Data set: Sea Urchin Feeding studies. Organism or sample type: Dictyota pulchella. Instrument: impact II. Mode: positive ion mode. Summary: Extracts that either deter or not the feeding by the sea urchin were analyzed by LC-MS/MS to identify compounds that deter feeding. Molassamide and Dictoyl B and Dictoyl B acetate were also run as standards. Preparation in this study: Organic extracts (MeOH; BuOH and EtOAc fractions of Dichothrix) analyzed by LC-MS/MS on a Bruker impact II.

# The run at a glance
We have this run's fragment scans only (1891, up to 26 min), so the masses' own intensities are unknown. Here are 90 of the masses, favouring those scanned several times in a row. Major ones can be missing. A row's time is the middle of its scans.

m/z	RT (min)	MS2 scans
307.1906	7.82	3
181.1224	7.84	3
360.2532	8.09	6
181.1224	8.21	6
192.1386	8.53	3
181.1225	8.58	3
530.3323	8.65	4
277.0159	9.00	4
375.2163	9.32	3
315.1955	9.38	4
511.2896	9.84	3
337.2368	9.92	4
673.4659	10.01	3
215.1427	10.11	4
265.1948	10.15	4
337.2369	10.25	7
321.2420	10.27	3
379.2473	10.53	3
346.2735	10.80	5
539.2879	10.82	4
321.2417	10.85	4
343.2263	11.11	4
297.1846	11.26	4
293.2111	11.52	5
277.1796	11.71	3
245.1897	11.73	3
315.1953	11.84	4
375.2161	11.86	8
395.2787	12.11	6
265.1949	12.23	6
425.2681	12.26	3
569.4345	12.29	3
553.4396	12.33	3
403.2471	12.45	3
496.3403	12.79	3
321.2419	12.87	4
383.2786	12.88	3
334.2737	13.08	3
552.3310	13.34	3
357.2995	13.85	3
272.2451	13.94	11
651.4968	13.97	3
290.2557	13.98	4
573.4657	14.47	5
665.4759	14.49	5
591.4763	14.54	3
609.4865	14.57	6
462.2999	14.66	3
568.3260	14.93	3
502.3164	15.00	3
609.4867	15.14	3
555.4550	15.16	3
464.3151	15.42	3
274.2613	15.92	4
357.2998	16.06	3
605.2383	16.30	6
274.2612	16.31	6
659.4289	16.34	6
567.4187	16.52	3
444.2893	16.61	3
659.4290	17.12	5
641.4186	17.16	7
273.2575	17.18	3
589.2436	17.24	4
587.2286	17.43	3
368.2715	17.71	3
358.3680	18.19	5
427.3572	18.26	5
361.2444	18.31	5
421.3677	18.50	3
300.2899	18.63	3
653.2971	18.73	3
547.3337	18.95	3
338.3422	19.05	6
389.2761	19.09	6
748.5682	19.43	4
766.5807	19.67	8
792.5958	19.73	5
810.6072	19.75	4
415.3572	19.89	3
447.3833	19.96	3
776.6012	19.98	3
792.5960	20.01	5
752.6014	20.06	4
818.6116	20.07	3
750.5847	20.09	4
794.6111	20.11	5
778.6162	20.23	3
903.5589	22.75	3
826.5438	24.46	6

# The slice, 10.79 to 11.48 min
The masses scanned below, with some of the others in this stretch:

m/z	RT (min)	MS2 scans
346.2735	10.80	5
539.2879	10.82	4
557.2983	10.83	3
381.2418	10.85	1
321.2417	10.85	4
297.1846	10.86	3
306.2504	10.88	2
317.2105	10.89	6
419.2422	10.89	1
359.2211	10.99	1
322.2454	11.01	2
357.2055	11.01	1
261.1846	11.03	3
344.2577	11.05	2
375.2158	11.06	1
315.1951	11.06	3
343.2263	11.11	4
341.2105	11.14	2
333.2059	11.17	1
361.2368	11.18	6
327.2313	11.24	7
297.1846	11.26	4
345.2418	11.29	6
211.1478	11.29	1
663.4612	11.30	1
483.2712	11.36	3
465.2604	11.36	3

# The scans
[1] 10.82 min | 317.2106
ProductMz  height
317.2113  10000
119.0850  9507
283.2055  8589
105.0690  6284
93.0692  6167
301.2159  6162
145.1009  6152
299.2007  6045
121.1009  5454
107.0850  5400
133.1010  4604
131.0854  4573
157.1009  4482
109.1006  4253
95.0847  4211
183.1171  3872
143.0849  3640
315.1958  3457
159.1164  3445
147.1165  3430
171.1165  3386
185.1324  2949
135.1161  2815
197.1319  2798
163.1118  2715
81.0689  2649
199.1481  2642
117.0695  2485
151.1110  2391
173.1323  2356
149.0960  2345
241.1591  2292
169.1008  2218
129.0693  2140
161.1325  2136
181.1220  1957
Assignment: Composition C20H29O3+; not identified further. (p = 1.00).
Annotated peaks: 81.0689 C6H9+; 93.0692 C7H9+; 95.0847 C7H11+; 105.0690 C8H9+; 107.0850 C8H11+; 109.1006 C8H13+; 117.0695 C9H9+; 119.0850 C9H11+; 129.0693 C10H9+; 143.0849 C11H11+; 149.0960 C10H13O+; 151.1110 C10H15O+; 161.1325 C12H17+; 163.1118 C11H15O+; 181.1220 C11H17O2+; 199.1481 C15H19+; 241.1591 C17H21O+ (loss of C3H8O2); 299.2007 C20H27O2+ (loss of H2O); 317.2113 C20H29O3+ (precursor)

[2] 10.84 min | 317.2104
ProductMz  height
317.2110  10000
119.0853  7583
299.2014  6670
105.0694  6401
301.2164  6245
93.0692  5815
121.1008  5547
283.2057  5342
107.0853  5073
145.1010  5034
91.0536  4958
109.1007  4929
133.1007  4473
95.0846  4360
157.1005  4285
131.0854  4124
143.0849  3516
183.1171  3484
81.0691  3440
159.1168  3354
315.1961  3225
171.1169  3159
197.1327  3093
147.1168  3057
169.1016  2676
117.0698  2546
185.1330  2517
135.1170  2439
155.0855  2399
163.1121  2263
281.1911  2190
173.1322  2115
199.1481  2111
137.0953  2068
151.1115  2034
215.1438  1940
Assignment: Composition C20H29O3+; not identified further. (p = 1.00).
Annotated peaks: 81.0691 C6H9+; 91.0536 C7H7+; 93.0692 C7H9+; 95.0846 C7H11+; 105.0694 C8H9+; 107.0853 C8H11+; 109.1007 C8H13+; 117.0698 C9H9+; 119.0853 C9H11+; 137.0953 C9H13O+; 143.0849 C11H11+; 151.1115 C10H15O+; 155.0855 C12H11+; 163.1121 C11H15O+; 199.1481 C15H19+; 317.2110 C20H29O3+ (precursor)

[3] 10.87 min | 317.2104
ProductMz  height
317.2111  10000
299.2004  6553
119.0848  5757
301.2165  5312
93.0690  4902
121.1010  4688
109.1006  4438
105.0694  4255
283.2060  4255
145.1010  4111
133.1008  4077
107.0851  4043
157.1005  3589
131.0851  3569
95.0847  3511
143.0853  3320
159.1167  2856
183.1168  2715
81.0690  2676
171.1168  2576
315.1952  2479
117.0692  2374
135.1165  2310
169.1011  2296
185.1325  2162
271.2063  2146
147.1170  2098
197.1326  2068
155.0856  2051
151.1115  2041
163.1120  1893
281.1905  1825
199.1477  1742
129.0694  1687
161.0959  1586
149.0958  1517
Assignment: Composition C20H29O3+; not identified further. (p = 0.99).
Annotated peaks: 81.0690 C6H9+; 93.0690 C7H9+; 95.0847 C7H11+; 105.0694 C8H9+; 107.0851 C8H11+; 109.1006 C8H13+; 117.0692 C9H9+; 119.0848 C9H11+; 129.0694 C10H9+; 143.0853 C11H11+; 149.0958 C10H13O+; 151.1115 C10H15O+; 155.0856 C12H11+; 161.0959 C11H13O+; 163.1120 C11H15O+; 199.1477 C15H19+; 281.1905 C20H25O+ (loss of 2 H2O); 299.2004 C20H27O2+ (loss of H2O); 317.2111 C20H29O3+ (precursor)

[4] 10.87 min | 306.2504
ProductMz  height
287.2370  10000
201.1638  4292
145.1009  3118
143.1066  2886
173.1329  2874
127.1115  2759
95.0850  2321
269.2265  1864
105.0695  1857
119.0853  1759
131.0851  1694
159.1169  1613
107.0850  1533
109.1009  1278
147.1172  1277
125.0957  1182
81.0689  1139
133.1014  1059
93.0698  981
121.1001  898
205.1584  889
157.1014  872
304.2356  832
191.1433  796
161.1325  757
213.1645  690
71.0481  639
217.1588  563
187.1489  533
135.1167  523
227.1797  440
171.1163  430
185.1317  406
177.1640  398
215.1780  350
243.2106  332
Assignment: Small ions: 127.1115 C8H15O+, 125.0957 C8H13O+, 109.1009 C8H13+, 105.0695 C8H9+, 95.0850 C7H11+, 93.0698 C7H9+. No confident formula. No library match.

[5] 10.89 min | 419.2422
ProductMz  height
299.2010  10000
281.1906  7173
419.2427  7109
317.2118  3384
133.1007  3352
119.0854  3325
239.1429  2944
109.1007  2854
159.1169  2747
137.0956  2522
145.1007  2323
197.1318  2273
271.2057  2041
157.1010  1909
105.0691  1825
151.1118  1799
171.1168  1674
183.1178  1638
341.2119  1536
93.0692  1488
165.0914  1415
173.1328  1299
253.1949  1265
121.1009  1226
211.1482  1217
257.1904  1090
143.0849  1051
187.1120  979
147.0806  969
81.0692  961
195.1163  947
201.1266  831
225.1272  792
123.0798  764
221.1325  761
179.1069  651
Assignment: Composition C24H35O6+; not identified further. (p = 0.99).
Annotated peaks: 81.0692 C6H9+; 93.0692 C7H9+; 105.0691 C8H9+; 109.1007 C8H13+; 119.0854 C9H11+; 123.0798 C8H11O+; 137.0956 C9H13O+; 143.0849 C11H11+; 147.0806 C10H11O+; 151.1118 C10H15O+; 165.0914 C10H13O2+; 179.1069 C11H15O2+; 187.1120 C13H15O+; 195.1163 C15H15+; 201.1266 C14H17O+; 221.1325 C17H17+; 225.1272 C16H17O+; 239.1429 C17H19O+; 253.1949 C19H25+; 257.1904 C18H25O+; 271.2057 C19H27O+; 299.2010 C20H27O2+; 419.2427 C24H35O6+ (precursor)

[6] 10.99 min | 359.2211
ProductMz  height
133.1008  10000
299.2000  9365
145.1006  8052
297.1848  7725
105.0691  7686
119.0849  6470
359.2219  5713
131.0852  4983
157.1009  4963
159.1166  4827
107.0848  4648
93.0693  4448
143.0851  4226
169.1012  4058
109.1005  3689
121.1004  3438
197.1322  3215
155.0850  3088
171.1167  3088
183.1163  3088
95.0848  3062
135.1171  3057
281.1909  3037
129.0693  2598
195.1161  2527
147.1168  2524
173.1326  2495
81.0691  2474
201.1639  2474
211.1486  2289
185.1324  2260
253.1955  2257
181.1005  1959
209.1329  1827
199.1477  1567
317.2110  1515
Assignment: Composition C22H31O4+; not identified further. (p = 1.00).
Annotated peaks: 81.0691 C6H9+; 93.0693 C7H9+; 95.0848 C7H11+; 105.0691 C8H9+; 107.0848 C8H11+; 109.1005 C8H13+; 119.0849 C9H11+; 129.0693 C10H9+; 143.0851 C11H11+; 155.0850 C12H11+; 181.1005 C14H13+; 195.1161 C15H15+; 199.1477 C15H19+; 201.1639 C15H21+; 209.1329 C16H17+; 253.1955 C19H25+; 297.1848 C20H25O2+ (loss of C2H6O2); 299.2000 C20H27O2+ (loss of C2H4O2); 317.2110 C20H29O3+ (loss of C2H2O); 359.2219 C22H31O4+ (precursor)

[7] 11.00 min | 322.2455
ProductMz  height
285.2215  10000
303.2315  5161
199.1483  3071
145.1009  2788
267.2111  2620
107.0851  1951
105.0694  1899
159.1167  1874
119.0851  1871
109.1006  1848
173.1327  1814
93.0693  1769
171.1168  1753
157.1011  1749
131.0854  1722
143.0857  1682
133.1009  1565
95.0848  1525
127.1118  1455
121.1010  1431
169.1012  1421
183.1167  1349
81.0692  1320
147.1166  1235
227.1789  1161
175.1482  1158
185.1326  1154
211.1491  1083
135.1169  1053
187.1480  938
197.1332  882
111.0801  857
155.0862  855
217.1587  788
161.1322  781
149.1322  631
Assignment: Small ions: 127.1118 C8H15O+, 119.0851 C9H11+, 111.0801 C7H11O+, 109.1006 C8H13+, 107.0851 C8H11+, 105.0694 C8H9+, 95.0848 C7H11+, 93.0693 C7H9+, 81.0692 C6H9+. No confident formula. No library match.

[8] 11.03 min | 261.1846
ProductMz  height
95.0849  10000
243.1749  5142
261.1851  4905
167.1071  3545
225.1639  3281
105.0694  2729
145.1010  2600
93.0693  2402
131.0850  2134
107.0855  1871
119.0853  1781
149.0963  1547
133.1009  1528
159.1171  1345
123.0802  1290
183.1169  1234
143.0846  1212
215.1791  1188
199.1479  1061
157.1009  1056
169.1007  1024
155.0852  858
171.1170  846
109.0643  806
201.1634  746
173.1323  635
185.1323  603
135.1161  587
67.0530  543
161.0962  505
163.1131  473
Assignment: Composition C17H25O2+; not identified further. (p = 0.98).
Annotated peaks: 93.0693 C7H9+; 95.0849 C7H11+; 105.0694 C8H9+; 107.0855 C8H11+; 109.0643 C7H9O+; 119.0853 C9H11+; 123.0802 C8H11O+; 143.0846 C11H11+; 149.0963 C10H13O+; 161.0962 C11H13O+; 167.1071 C10H15O2+ (loss of C7H10); 199.1479 C15H19+ (loss of C2H6O2); 201.1634 C15H21+ (loss of C2H4O2); 215.1791 C16H23+ (loss of CH2O2); 225.1639 C17H21+ (loss of 2 H2O); 261.1851 C17H25O2+ (precursor)

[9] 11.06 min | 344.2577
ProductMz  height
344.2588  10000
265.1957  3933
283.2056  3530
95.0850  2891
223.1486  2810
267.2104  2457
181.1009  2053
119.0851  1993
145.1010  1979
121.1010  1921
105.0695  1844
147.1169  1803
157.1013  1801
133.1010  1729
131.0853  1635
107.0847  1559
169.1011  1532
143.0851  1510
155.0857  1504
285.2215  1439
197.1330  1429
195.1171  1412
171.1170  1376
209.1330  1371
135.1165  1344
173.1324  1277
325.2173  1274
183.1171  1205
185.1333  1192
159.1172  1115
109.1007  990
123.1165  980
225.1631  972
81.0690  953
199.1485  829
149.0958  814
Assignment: Ion formula probably C22H34NO2+. (p = 0.60).
Annotated peaks: 81.0690 C6H9+; 95.0850 C7H11+; 105.0695 C8H9+; 107.0847 C8H11+; 109.1007 C8H13+; 119.0851 C9H11+; 123.1165 C9H15+; 143.0851 C11H11+; 149.0958 C10H13O+; 155.0857 C12H11+; 181.1009 C14H13+; 199.1485 C15H19+; 225.1631 C17H21+; 267.2104 C20H27+ (loss of C2H7NO2); 283.2056 C20H27O+ (loss of C2H7NO); 285.2215 C20H29O+ (loss of C2H5NO); 344.2588 C22H34NO2+ (precursor)

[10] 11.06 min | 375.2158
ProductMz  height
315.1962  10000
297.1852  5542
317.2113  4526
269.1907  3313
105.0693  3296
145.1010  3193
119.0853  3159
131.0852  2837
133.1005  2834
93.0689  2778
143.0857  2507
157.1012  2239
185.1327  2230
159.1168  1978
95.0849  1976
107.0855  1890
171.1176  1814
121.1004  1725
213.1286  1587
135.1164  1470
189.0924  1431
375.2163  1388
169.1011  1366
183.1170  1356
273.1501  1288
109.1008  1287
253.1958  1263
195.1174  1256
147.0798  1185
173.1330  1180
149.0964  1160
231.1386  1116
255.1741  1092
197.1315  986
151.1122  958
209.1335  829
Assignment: Composition C22H31O5+; not identified further. (p = 1.00).
Annotated peaks: 93.0689 C7H9+; 95.0849 C7H11+; 105.0693 C8H9+; 107.0855 C8H11+; 109.1008 C8H13+; 119.0853 C9H11+; 143.0857 C11H11+; 147.0798 C10H11O+; 149.0964 C10H13O+; 151.1122 C10H15O+; 255.1741 C18H23O+; 297.1852 C20H25O2+ (loss of C2H6O3); 317.2113 C20H29O3+ (loss of C2H2O2); 375.2163 C22H31O5+ (precursor)

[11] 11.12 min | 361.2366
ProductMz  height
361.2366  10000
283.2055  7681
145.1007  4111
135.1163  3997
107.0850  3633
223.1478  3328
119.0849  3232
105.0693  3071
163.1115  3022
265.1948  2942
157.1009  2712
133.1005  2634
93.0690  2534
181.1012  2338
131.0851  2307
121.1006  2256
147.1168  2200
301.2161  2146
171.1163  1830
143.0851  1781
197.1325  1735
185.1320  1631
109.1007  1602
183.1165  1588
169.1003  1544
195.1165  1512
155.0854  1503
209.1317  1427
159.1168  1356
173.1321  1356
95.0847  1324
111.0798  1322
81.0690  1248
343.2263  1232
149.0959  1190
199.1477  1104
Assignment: Composition C22H33O4+; not identified further. (p = 1.00).
Annotated peaks: 81.0690 C6H9+; 93.0690 C7H9+; 95.0847 C7H11+; 105.0693 C8H9+; 107.0850 C8H11+; 109.1007 C8H13+; 111.0798 C7H11O+; 119.0849 C9H11+; 143.0851 C11H11+; 149.0959 C10H13O+; 155.0854 C12H11+; 163.1115 C11H15O+; 181.1012 C14H13+; 195.1165 C15H15+; 199.1477 C15H19+; 265.1948 C20H25+; 283.2055 C20H27O+ (loss of C2H6O3); 301.2161 C20H29O2+ (loss of C2H4O2); 343.2263 C22H31O3+ (loss of H2O); 361.2366 C22H33O4+ (precursor)

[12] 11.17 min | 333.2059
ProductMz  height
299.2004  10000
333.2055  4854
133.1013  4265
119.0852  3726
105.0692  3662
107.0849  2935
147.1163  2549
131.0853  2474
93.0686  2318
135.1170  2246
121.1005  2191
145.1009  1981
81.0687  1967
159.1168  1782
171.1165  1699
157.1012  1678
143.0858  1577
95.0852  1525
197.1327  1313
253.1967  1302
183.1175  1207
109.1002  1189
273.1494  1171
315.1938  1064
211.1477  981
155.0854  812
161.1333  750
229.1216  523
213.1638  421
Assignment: Composition C20H29O4+; not identified further. (p = 1.00).
Annotated peaks: 81.0687 C6H9+; 95.0852 C7H11+; 105.0692 C8H9+; 107.0849 C8H11+; 109.1002 C8H13+; 119.0852 C9H11+; 143.0858 C11H11+; 155.0854 C12H11+; 213.1638 C16H21+; 229.1216 C15H17O2+; 315.1938 C20H27O3+ (loss of H2O); 333.2055 C20H29O4+ (precursor)

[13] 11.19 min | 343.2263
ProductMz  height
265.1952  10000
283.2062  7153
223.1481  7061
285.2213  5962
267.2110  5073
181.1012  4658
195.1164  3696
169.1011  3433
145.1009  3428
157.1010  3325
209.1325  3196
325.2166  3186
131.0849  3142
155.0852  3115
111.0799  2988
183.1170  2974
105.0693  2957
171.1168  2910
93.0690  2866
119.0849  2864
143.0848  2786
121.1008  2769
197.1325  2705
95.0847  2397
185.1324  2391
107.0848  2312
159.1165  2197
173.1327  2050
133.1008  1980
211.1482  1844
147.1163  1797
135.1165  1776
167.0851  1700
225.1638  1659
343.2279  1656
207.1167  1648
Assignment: Composition C22H31O3+; not identified further. (p = 1.00).
Annotated peaks: 93.0690 C7H9+; 95.0847 C7H11+; 105.0693 C8H9+; 107.0848 C8H11+; 111.0799 C7H11O+; 119.0849 C9H11+; 143.0848 C11H11+; 155.0852 C12H11+; 167.0851 C13H11+; 181.1012 C14H13+; 195.1164 C15H15+; 209.1325 C16H17+; 223.1481 C17H19+; 225.1638 C17H21+; 265.1952 C20H25+ (loss of C2H6O3); 267.2110 C20H27+ (loss of C2H4O3); 285.2213 C20H29O+ (loss of C2H2O2); 325.2166 C22H29O2+ (loss of H2O); 343.2279 C22H31O3+ (precursor)

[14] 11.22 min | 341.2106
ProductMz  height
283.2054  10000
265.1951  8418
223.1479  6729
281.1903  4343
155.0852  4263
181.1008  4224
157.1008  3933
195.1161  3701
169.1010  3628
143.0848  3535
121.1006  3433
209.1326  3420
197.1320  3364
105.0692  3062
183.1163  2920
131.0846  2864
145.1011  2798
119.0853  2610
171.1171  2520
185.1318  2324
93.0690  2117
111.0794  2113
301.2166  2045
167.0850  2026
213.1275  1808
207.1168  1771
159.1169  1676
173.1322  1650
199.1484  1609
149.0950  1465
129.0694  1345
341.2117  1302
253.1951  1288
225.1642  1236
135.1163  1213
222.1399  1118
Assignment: Composition C22H29O3+; not identified further. (p = 0.99).
Annotated peaks: 93.0690 C7H9+; 105.0692 C8H9+; 111.0794 C7H11O+; 119.0853 C9H11+; 129.0694 C10H9+; 143.0848 C11H11+; 149.0950 C10H13O+; 155.0852 C12H11+; 167.0850 C13H11+; 181.1008 C14H13+; 195.1161 C15H15+; 199.1484 C15H19+; 207.1168 C16H15+; 209.1326 C16H17+; 213.1275 C15H17O+; 222.1399 C17H18+•; 223.1479 C17H19+; 225.1642 C17H21+; 253.1951 C19H25+ (loss of C3H4O3); 265.1951 C20H25+ (loss of C2H4O3); 281.1903 C20H25O+ (loss of C2H4O2); 283.2054 C20H27O+ (loss of C2H2O2); 341.2117 C22H29O3+ (precursor)

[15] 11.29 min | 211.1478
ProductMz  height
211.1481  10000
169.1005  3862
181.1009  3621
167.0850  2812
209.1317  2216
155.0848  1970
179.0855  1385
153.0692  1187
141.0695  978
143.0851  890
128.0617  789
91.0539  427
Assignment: Composition C16H19+; not identified further. (p = 0.97).
Annotated peaks: 91.0539 C7H7+; 128.0617 C10H8+•; 141.0695 C11H9+ (loss of C5H10); 143.0851 C11H11+ (loss of C5H8); 153.0692 C12H9+ (loss of C4H10); 155.0848 C12H11+ (loss of C4H8); 167.0850 C13H11+ (loss of C3H8); 181.1009 C14H13+ (loss of C2H6)

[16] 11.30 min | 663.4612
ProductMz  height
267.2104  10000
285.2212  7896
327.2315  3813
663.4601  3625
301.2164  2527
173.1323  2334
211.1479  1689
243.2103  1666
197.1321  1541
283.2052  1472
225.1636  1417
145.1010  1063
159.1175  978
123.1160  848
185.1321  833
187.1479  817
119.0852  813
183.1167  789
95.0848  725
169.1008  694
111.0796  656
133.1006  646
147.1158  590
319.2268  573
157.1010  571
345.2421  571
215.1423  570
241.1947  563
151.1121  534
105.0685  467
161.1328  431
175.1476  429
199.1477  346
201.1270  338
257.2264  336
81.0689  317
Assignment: Ion formula probably C42H63O6+. (p = 0.51).
Annotated peaks: 95.0848 C7H11+; 111.0796 C7H11O+; 119.0852 C9H11+; 123.1160 C9H15+; 151.1121 C10H15O+; 161.1328 C12H17+; 175.1476 C13H19+; 187.1479 C14H19+; 215.1423 C15H19O+; 225.1636 C17H21+; 241.1947 C18H25+; 243.2103 C18H27+; 267.2104 C20H27+; 283.2052 C20H27O+; 285.2212 C20H29O+; 301.2164 C20H29O2+; 319.2268 C20H31O3+; 327.2315 C22H31O2+; 345.2421 C22H33O3+; 663.4601 C42H63O6+ (precursor)

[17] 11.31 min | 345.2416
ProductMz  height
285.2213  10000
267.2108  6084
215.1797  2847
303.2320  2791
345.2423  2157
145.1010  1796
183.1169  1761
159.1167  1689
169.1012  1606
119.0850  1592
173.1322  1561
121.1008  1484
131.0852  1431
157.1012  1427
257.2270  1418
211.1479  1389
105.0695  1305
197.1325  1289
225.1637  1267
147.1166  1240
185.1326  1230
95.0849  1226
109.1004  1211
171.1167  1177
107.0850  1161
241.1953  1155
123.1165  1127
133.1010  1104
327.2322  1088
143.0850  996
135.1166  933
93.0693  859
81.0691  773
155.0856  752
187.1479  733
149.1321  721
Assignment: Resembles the [M+H-H2O]+ spectrum of a known compound (COC(=O)C1(C)CCCC2(C)C3CCC4CC3(CCC12)CC4C(=O)O, m/z 331.2268); the precursor differs by +CH2. Ion formula C22H33O3+. The link is tentative.
Annotated peaks: 81.0691 C6H9+; 93.0693 C7H9+; 95.0849 C7H11+; 105.0695 C8H9+; 107.0850 C8H11+; 109.1004 C8H13+; 119.0850 C9H11+; 123.1165 C9H15+; 143.0850 C11H11+; 149.1321 C11H17+; 155.0856 C12H11+; 187.1479 C14H19+; 225.1637 C17H21+; 267.2108 C20H27+ (loss of C2H6O3); 285.2213 C20H29O+ (loss of C2H4O2); 327.2322 C22H31O2+ (loss of H2O); 345.2423 C22H33O3+ (precursor)

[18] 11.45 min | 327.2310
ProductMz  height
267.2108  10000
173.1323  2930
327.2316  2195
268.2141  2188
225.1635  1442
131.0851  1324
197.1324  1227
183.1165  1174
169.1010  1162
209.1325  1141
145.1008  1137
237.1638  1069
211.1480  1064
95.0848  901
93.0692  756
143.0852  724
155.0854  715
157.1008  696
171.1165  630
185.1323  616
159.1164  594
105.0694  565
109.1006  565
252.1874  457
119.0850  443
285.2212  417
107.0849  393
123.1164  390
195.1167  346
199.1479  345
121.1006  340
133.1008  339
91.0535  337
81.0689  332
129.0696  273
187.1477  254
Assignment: Composition C22H31O2+; not identified further. (p = 1.00).
Annotated peaks: 93.0692 C7H9+; 95.0848 C7H11+; 105.0694 C8H9+; 109.1006 C8H13+; 119.0850 C9H11+; 143.0852 C11H11+; 155.0854 C12H11+; 209.1325 C16H17+; 225.1635 C17H21+; 237.1638 C18H21+ (loss of C4H10O2); 267.2108 C20H27+ (loss of C2H4O2); 285.2212 C20H29O+ (loss of C2H2O); 327.2316 C22H31O2+ (precursor)

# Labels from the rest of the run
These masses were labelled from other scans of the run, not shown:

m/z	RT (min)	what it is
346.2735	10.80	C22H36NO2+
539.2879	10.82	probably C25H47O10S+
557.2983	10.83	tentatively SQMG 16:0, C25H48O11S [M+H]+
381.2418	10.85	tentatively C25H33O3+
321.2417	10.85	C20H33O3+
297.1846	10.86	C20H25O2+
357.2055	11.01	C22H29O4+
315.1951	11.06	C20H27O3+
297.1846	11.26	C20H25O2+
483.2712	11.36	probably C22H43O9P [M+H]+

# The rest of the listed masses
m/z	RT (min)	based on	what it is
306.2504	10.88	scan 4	not assigned
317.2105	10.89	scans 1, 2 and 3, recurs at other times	C20H29O3+ (perhaps background, or a peak's tail)
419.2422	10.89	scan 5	C24H35O6+
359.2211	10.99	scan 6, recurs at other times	C22H31O4+ (perhaps background, or a peak's tail)
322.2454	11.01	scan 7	not assigned
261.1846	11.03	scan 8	C17H25O2+
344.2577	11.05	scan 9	tentatively C22H34NO2+
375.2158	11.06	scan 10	C22H31O5+
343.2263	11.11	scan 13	C22H31O3+
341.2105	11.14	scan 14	C22H29O3+
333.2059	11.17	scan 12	C20H29O4+
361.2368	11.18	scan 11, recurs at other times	C22H33O4+ (perhaps background, or a peak's tail)
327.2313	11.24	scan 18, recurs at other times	C22H31O2+ (perhaps background, or a peak's tail)
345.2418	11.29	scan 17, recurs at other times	C22H33O3+ (perhaps background, or a peak's tail)
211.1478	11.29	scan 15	C16H19+
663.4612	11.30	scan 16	tentatively C42H63O6+
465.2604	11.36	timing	probably [M+H-H2O]+ of the molecule that gives 483.2712 (C22H43O9P)

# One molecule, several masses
- At 11.36 min, 2 masses probably come from one molecule, C22H43O9P: 483.2712 [M+H]+ and 465.2604 [M+H-H2O]+.